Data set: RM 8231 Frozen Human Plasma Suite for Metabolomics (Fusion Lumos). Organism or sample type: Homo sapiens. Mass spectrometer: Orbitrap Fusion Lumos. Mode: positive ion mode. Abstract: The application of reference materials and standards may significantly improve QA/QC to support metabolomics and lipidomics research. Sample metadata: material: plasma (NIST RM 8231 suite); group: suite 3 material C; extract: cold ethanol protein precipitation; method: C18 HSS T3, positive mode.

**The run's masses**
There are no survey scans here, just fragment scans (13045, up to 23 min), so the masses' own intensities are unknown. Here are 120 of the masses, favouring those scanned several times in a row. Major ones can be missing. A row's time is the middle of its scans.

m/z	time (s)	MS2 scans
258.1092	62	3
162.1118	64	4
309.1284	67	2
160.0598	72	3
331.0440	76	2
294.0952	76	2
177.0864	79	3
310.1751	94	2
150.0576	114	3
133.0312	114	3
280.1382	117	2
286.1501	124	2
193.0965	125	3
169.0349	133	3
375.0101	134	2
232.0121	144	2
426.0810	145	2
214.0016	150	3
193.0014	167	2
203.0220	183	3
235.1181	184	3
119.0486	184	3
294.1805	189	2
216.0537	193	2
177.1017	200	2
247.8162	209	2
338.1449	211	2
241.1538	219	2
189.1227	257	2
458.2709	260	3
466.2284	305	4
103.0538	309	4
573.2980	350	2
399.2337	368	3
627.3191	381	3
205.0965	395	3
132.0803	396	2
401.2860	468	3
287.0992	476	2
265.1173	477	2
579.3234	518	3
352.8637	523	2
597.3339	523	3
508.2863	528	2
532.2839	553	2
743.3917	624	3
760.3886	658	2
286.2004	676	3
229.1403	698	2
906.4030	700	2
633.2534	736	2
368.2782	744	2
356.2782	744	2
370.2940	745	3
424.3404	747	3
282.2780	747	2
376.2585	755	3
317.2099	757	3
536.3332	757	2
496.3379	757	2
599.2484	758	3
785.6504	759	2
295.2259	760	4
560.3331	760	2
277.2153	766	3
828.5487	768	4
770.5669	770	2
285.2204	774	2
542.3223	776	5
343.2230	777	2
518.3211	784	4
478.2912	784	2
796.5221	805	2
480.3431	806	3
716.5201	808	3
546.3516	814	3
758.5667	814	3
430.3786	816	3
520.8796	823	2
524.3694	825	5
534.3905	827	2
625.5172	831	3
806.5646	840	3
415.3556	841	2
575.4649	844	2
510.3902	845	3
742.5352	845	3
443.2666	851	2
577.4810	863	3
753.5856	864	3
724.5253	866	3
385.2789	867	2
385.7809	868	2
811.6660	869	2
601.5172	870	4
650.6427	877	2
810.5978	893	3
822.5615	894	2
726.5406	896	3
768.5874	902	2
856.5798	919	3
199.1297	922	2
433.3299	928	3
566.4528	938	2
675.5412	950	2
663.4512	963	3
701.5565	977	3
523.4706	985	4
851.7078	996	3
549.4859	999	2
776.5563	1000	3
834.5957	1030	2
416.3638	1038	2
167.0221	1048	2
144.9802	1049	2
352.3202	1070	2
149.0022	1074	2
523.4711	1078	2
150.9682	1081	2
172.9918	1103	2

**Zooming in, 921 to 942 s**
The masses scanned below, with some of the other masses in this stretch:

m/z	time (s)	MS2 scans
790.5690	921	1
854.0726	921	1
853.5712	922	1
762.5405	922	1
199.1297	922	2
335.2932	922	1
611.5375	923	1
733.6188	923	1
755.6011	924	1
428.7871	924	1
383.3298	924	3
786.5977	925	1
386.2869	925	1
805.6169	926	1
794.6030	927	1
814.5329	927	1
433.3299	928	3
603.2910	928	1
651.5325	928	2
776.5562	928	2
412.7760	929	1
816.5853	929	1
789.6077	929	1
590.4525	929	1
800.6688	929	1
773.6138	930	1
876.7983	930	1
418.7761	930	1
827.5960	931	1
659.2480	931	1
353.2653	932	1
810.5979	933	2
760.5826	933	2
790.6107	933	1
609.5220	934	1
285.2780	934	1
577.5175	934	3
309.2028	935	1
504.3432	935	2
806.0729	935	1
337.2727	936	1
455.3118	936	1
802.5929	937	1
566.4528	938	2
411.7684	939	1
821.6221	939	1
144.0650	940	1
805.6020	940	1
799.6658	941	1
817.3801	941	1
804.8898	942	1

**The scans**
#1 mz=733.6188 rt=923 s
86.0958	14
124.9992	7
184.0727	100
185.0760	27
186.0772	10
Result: [M+H]+ of SM 36:0;O2, C41H85N2O6P (rule-based lipid annotation). Sum composition; the individual chains are not resolved.
Peak assignments:
  184.0727 C5H15NO4P+
  124.9992 C2H6O4P+
  86.0958 C5H12N+

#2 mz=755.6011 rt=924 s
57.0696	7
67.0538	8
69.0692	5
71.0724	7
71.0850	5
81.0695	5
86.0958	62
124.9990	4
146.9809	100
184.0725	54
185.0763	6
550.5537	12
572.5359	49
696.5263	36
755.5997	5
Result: Comes out with scan 1, and the two masses fit one molecule, C41H85N2O6P, as [M+H]+ there and [M+Na]+ here. That would make the ion C41H85N2NaO6P+.
Peak assignments:
  755.5997 C41H85N2NaO6P+ (precursor)
  696.5263 C38H76NNaO6P+ loss of C3H9N
  572.5359 C38H70NO2+
  550.5537 C36H72NO2+
  146.9809 C2H5NaO4P+
  86.0958 C5H12N+
  81.0695 C6H9+
  71.0850 C5H11+
  69.0692 C5H9+
  67.0538 C5H7+
  57.0696 C4H9+

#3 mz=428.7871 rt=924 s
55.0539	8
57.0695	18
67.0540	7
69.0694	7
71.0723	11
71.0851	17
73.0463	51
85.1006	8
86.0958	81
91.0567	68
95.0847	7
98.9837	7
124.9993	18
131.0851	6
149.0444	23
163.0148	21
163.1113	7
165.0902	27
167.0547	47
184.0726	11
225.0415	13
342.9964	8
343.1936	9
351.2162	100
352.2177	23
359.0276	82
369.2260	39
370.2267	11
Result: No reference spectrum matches. Formula: undetermined. By mass alone: 165.0902 C10H13O2+, 149.0444 C6H5N4O+, 131.0851 C10H11+, 95.0847 C7H11+, 86.0958 C5H12N+, 85.1006 C6H13+, 71.0851 C5H11+, 69.0694 C5H9+, 67.0540 C5H7+, 57.0695 C4H9+, 55.0539 C4H7+.

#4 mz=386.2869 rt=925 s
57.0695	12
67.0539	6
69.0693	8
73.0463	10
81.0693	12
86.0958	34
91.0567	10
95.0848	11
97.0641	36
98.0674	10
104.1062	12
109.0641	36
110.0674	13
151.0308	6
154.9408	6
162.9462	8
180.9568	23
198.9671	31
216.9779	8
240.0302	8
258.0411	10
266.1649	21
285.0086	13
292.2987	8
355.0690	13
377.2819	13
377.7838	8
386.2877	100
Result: Best ion formula, uncertain: C21H40NO5+.

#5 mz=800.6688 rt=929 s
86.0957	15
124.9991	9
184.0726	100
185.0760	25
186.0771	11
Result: Probably SM 41:2;O2, C46H91N2O6P, as [M+H]+. The selected precursor is its M+1 isotope peak. (p = 0.87)

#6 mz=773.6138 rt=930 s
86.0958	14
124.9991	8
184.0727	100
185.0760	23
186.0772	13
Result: Probably SM 38:2;O3, C43H85N2O7P, as [M+H]+. (p = 0.85).
Peak assignments:
  184.0727 C5H15NO4P+
  124.9991 C2H6O4P+
  86.0958 C5H12N+

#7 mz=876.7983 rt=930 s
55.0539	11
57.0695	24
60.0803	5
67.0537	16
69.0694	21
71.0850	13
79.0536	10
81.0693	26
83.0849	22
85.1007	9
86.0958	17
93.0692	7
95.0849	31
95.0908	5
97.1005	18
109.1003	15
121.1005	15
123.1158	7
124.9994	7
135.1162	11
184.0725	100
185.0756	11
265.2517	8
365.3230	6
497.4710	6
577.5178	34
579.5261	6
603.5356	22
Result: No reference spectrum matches. Formula: undetermined. By mass alone: 135.1162 C10H15+, 123.1158 C9H15+, 121.1005 C9H13+, 109.1003 C8H13+, 97.1005 C7H13+, 95.0849 C7H11+, 93.0692 C7H9+, 86.0958 C5H12N+, 85.1007 C6H13+, 83.0849 C6H11+, 81.0693 C6H9+, 79.0536 C6H7+, 71.0850 C5H11+, 69.0694 C5H9+, 67.0537 C5H7+, 60.0803 C3H10N+, 57.0695 C4H9+, 55.0539 C4H7+.

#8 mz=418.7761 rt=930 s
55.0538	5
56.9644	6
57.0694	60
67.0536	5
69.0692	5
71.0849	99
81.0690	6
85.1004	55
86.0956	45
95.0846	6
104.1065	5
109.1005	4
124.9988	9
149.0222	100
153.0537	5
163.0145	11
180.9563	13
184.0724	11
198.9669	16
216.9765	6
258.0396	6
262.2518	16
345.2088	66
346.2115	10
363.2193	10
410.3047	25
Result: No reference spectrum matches. Formula: undetermined. By mass alone: 153.0537 C8H9O3+, 95.0846 C7H11+, 86.0956 C5H12N+, 85.1004 C6H13+, 81.0690 C6H9+, 71.0849 C5H11+, 69.0692 C5H9+, 67.0536 C5H7+, 57.0694 C4H9+, 55.0538 C4H7+.

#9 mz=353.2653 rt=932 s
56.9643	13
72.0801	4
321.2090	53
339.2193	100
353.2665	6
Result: Best ion formula, uncertain: C19H38NaO4+. A better scan would help confirm this. Much of the strong signal is not assigned to this ion.

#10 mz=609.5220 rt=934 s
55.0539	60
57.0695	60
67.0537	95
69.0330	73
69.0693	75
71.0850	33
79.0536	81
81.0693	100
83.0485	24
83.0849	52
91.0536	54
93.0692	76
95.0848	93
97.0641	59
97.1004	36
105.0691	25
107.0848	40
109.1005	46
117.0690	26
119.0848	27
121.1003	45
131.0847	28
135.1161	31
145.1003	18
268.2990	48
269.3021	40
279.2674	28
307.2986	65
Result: Best ion formula, uncertain: C41H69O3+. This ion alone may not settle the call. (p = 0.68).
Peak assignments:
  279.2674 C19H35O+
  145.1003 C11H13+
  135.1161 C10H15+
  131.0847 C10H11+
  121.1003 C9H13+
  119.0848 C9H11+
  117.0690 C9H9+
  109.1005 C8H13+
  107.0848 C8H11+
  105.0691 C8H9+
  97.1004 C7H13+
  97.0641 C6H9O+
  95.0848 C7H11+
  93.0692 C7H9+
  91.0536 C7H7+
  83.0849 C6H11+
  83.0485 C5H7O+
  81.0693 C6H9+
  79.0536 C6H7+
  71.0850 C5H11+
  69.0693 C5H9+
  69.0330 C4H5O+
  67.0537 C5H7+
  57.0695 C4H9+
  55.0539 C4H7+

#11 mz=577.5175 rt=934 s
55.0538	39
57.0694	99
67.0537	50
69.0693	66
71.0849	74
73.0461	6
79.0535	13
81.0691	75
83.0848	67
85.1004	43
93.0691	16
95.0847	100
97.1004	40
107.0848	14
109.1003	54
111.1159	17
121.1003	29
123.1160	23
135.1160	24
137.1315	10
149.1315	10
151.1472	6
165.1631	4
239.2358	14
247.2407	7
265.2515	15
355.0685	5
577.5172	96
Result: Best ion formula, uncertain: C37H69O4+.
Peak assignments:
  577.5172 C37H69O4+ (precursor)
  265.2515 C18H33O+
  247.2407 C18H31+
  239.2358 C16H31O+
  165.1631 C12H21+
  151.1472 C11H19+
  149.1315 C11H17+
  137.1315 C10H17+
  135.1160 C10H15+
  123.1160 C9H15+
  121.1003 C9H13+
  111.1159 C8H15+
  109.1003 C8H13+
  107.0848 C8H11+
  97.1004 C7H13+
  95.0847 C7H11+
  93.0691 C7H9+
  85.1004 C6H13+
  83.0848 C6H11+
  81.0691 C6H9+
  79.0535 C6H7+
  71.0849 C5H11+
  69.0693 C5H9+
  67.0537 C5H7+
  57.0694 C4H9+
  55.0538 C4H7+

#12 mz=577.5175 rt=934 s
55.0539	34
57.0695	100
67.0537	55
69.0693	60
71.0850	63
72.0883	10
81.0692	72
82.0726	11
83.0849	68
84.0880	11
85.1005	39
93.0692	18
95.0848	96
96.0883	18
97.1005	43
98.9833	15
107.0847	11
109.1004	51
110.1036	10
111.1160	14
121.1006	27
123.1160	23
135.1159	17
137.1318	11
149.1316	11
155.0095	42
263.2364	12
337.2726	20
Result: Best ion formula, uncertain: C37H69O4+.
Peak assignments:
  149.1316 C11H17+
  137.1318 C10H17+
  135.1159 C10H15+
  123.1160 C9H15+
  121.1006 C9H13+
  111.1160 C8H15+
  109.1004 C8H13+
  107.0847 C8H11+
  97.1005 C7H13+
  95.0848 C7H11+
  93.0692 C7H9+
  85.1005 C6H13+
  83.0849 C6H11+
  81.0692 C6H9+
  71.0850 C5H11+
  69.0693 C5H9+
  67.0537 C5H7+
  57.0695 C4H9+
  55.0539 C4H7+

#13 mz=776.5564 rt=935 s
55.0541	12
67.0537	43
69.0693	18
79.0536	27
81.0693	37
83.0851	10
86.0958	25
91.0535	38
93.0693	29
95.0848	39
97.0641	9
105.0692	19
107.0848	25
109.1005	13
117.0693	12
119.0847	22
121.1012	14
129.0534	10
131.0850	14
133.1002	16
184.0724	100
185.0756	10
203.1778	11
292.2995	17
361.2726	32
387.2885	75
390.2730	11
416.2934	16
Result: Ion formula C45H79NO7P+; adduct and structure open. (p = 0.92).
Peak assignments:
  416.2934 C29H38NO+
  390.2730 C24H38O4+•
  387.2885 C28H37N+•
  203.1778 C15H23+
  184.0724 C5H15NO4P+
  133.1002 C10H13+
  131.0850 C10H11+
  129.0534 C6H9O3+
  121.1012 C9H13+
  119.0847 C9H11+
  117.0693 C9H9+
  109.1005 C8H13+
  107.0848 C8H11+
  105.0692 C8H9+
  97.0641 C6H9O+
  95.0848 C7H11+
  93.0693 C7H9+
  91.0535 C7H7+
  86.0958 C5H12N+
  83.0851 C6H11+
  81.0693 C6H9+
  79.0536 C6H7+
  69.0693 C5H9+
  67.0537 C5H7+
  55.0541 C4H7+

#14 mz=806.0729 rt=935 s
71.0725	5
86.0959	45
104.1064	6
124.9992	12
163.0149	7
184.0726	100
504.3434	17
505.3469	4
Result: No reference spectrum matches. Formula: undetermined. By mass alone: 104.1064 C5H14NO+, 86.0959 C5H12N+.

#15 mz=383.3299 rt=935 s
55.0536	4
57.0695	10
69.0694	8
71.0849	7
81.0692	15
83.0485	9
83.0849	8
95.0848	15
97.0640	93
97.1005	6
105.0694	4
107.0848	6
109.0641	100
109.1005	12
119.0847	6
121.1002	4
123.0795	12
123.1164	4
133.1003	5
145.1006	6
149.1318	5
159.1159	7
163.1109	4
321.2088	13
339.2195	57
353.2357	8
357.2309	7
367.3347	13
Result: Ion formula C27H43O+; adduct and structure open. (p = 1.00).
Peak assignments:
  163.1109 C11H15O+
  159.1159 C12H15+
  149.1318 C11H17+
  145.1006 C11H13+
  133.1003 C10H13+
  123.1164 C9H15+
  123.0795 C8H11O+
  121.1002 C9H13+
  119.0847 C9H11+
  109.1005 C8H13+
  109.0641 C7H9O+
  107.0848 C8H11+
  105.0694 C8H9+
  97.1005 C7H13+
  97.0640 C6H9O+
  95.0848 C7H11+
  83.0849 C6H11+
  83.0485 C5H7O+
  81.0692 C6H9+
  71.0849 C5H11+
  69.0694 C5H9+
  57.0695 C4H9+
  55.0536 C4H7+

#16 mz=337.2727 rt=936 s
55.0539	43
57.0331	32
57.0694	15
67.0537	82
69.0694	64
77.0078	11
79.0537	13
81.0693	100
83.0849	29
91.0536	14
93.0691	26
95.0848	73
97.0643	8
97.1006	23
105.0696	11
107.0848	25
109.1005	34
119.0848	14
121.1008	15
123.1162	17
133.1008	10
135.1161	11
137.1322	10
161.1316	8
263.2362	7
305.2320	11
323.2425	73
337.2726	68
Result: A weak lead: MG 18:2, C21H38O4, [M+H-H2O]+. (p = 0.70).
Peak assignments:
  337.2726 C21H37O3+ (precursor)
  263.2362 C18H31O+ loss of C3H6O2
  161.1316 C12H17+ loss of C9H20O3
  137.1322 C10H17+
  135.1161 C10H15+
  133.1008 C10H13+
  123.1162 C9H15+
  121.1008 C9H13+
  119.0848 C9H11+
  109.1005 C8H13+
  107.0848 C8H11+
  105.0696 C8H9+
  97.1006 C7H13+
  97.0643 C6H9O+
  95.0848 C7H11+
  93.0691 C7H9+
  91.0536 C7H7+
  83.0849 C6H11+
  81.0693 C6H9+
  79.0537 C6H7+
  69.0694 C5H9+
  67.0537 C5H7+
  57.0694 C4H9+
  57.0331 C3H5O+
  55.0539 C4H7+

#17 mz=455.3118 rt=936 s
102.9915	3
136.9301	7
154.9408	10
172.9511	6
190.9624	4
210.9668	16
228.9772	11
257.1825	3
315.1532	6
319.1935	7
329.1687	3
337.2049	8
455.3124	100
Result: Best ion formula, uncertain: C27H44NaO4+. A better scan would help confirm this.

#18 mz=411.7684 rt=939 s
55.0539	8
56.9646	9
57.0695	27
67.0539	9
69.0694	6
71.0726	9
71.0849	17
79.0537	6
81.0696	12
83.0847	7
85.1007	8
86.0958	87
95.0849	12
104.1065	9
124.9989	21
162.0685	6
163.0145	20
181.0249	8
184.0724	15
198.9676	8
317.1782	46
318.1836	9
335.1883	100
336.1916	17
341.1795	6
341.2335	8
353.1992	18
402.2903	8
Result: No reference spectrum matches. Formula: undetermined. By mass alone: 104.1065 C5H14NO+, 95.0849 C7H11+, 86.0958 C5H12N+, 85.1007 C6H13+, 83.0847 C6H11+, 81.0696 C6H9+, 79.0537 C6H7+, 71.0849 C5H11+, 69.0694 C5H9+, 67.0539 C5H7+, 57.0695 C4H9+, 55.0539 C4H7+.

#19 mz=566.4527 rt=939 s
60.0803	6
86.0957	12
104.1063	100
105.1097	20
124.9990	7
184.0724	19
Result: Ion formula C30H65NO6P+; adduct and structure open. (p = 1.00).
Peak assignments:
  184.0724 C5H15NO4P+
  124.9990 C2H6O4P+
  104.1063 C5H14NO+
  86.0957 C5H12N+
  60.0803 C3H10N+

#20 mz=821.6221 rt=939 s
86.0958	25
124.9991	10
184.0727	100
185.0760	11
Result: Probably PC O-40:6, C48H86NO7P, as [M+H]+. The selected precursor is its M+1 isotope peak. (p = 0.79)

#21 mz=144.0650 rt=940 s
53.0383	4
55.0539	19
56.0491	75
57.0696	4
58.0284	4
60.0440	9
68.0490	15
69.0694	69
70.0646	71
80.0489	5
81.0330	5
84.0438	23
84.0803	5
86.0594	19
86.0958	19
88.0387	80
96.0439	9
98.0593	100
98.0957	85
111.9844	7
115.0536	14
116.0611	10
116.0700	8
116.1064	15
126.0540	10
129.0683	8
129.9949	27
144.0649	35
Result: Ion formula C6H10NO3+; adduct and structure open. (p = 0.98).
Peak assignments:
  144.0649 C6H10NO3+ (precursor)
  126.0540 C6H8NO2+ loss of H2O
  116.0700 C5H10NO2+ loss of CO
  98.0593 C5H8NO+ loss of CH2O2
  96.0439 C5H6NO+ loss of CH4O2
  88.0387 C3H6NO2+ loss of C3H4O
  86.0594 C4H8NO+ loss of C2H2O2
  84.0438 C4H6NO+ loss of C2H4O2
  81.0330 C5H5O+ loss of CH5NO2
  80.0489 C5H6N+ loss of CH2O2 + H2O
  70.0646 C4H8N+ loss of C2H2O3
  69.0694 C5H9+ loss of CHNO3
  68.0490 C4H6N+ loss of C2H4O3
  60.0440 C2H6NO+ loss of C4H4O2
  58.0284 C2H4NO+ loss of C4H6O2
  57.0696 C4H9+ loss of C2HNO3
  56.0491 C3H6N+ loss of C3H4O3
  55.0539 C4H7+ loss of C2H3NO3
  53.0383 C4H5+ loss of C2H5NO3

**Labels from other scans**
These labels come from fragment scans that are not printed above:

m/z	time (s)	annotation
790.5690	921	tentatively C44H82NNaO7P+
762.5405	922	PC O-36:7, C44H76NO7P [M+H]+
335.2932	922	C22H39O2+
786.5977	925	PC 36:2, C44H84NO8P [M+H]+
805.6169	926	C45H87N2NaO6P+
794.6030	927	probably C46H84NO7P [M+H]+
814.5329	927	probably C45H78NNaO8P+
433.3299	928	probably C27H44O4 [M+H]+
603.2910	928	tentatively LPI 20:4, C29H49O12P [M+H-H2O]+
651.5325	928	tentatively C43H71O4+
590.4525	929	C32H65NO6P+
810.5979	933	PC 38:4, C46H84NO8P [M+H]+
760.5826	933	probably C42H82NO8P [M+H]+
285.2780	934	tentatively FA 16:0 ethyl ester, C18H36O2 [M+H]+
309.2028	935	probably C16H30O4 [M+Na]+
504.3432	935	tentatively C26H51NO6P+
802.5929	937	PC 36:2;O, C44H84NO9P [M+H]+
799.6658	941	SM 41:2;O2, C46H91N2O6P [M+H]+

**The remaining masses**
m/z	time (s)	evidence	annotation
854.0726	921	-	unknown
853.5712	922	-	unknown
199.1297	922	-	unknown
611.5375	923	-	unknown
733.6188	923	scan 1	SM 36:0;O2, C41H85N2O6P [M+H]+
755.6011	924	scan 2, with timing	probably [M+Na]+ of the molecule that gives 733.6188 (SM 36:0;O2)
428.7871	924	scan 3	unknown
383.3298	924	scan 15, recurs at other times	C27H43O+ (perhaps background, or a peak's tail)
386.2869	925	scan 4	tentatively C21H40NO5+
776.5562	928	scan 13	C45H79NO7P+
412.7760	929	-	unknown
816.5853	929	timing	probably [M+Na]+ of the molecule that gives 794.6030 (C46H84NO7P)
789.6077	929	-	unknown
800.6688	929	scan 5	perhaps an isotope peak of C46H92N2O6P+
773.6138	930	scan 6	likely SM 38:2;O3, C43H85N2O7P [M+H]+
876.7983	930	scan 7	unknown
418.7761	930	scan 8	unknown
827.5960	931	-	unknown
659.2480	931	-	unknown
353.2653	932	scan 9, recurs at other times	tentatively C19H38NaO4+ (the spectrum may be mixed) (perhaps background, or a peak's tail)
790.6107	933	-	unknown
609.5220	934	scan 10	tentatively C41H69O3+
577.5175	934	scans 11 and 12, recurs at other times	tentatively C37H69O4+ (perhaps background, or a peak's tail)
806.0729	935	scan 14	unknown
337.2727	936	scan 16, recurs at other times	tentatively MG 18:2, C21H38O4 [M+H-H2O]+ (perhaps background, or a peak's tail)
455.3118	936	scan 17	tentatively C27H44NaO4+
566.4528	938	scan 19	C30H65NO6P+
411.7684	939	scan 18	unknown
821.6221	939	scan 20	perhaps an isotope peak of C48H87NO7P+
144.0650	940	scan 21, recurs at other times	C6H10NO3+ (perhaps background, or a peak's tail)
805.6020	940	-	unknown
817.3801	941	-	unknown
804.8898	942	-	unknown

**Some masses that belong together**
- At 923 s, 2 masses probably come from one molecule, SM 36:0;O2 (C41H85N2O6P): 733.6188 [M+H]+ and 755.6011 [M+Na]+.
- At 927 s, 2 masses probably come from one molecule, C46H84NO7P: 794.6030 [M+H]+ and 816.5853 [M+Na]+.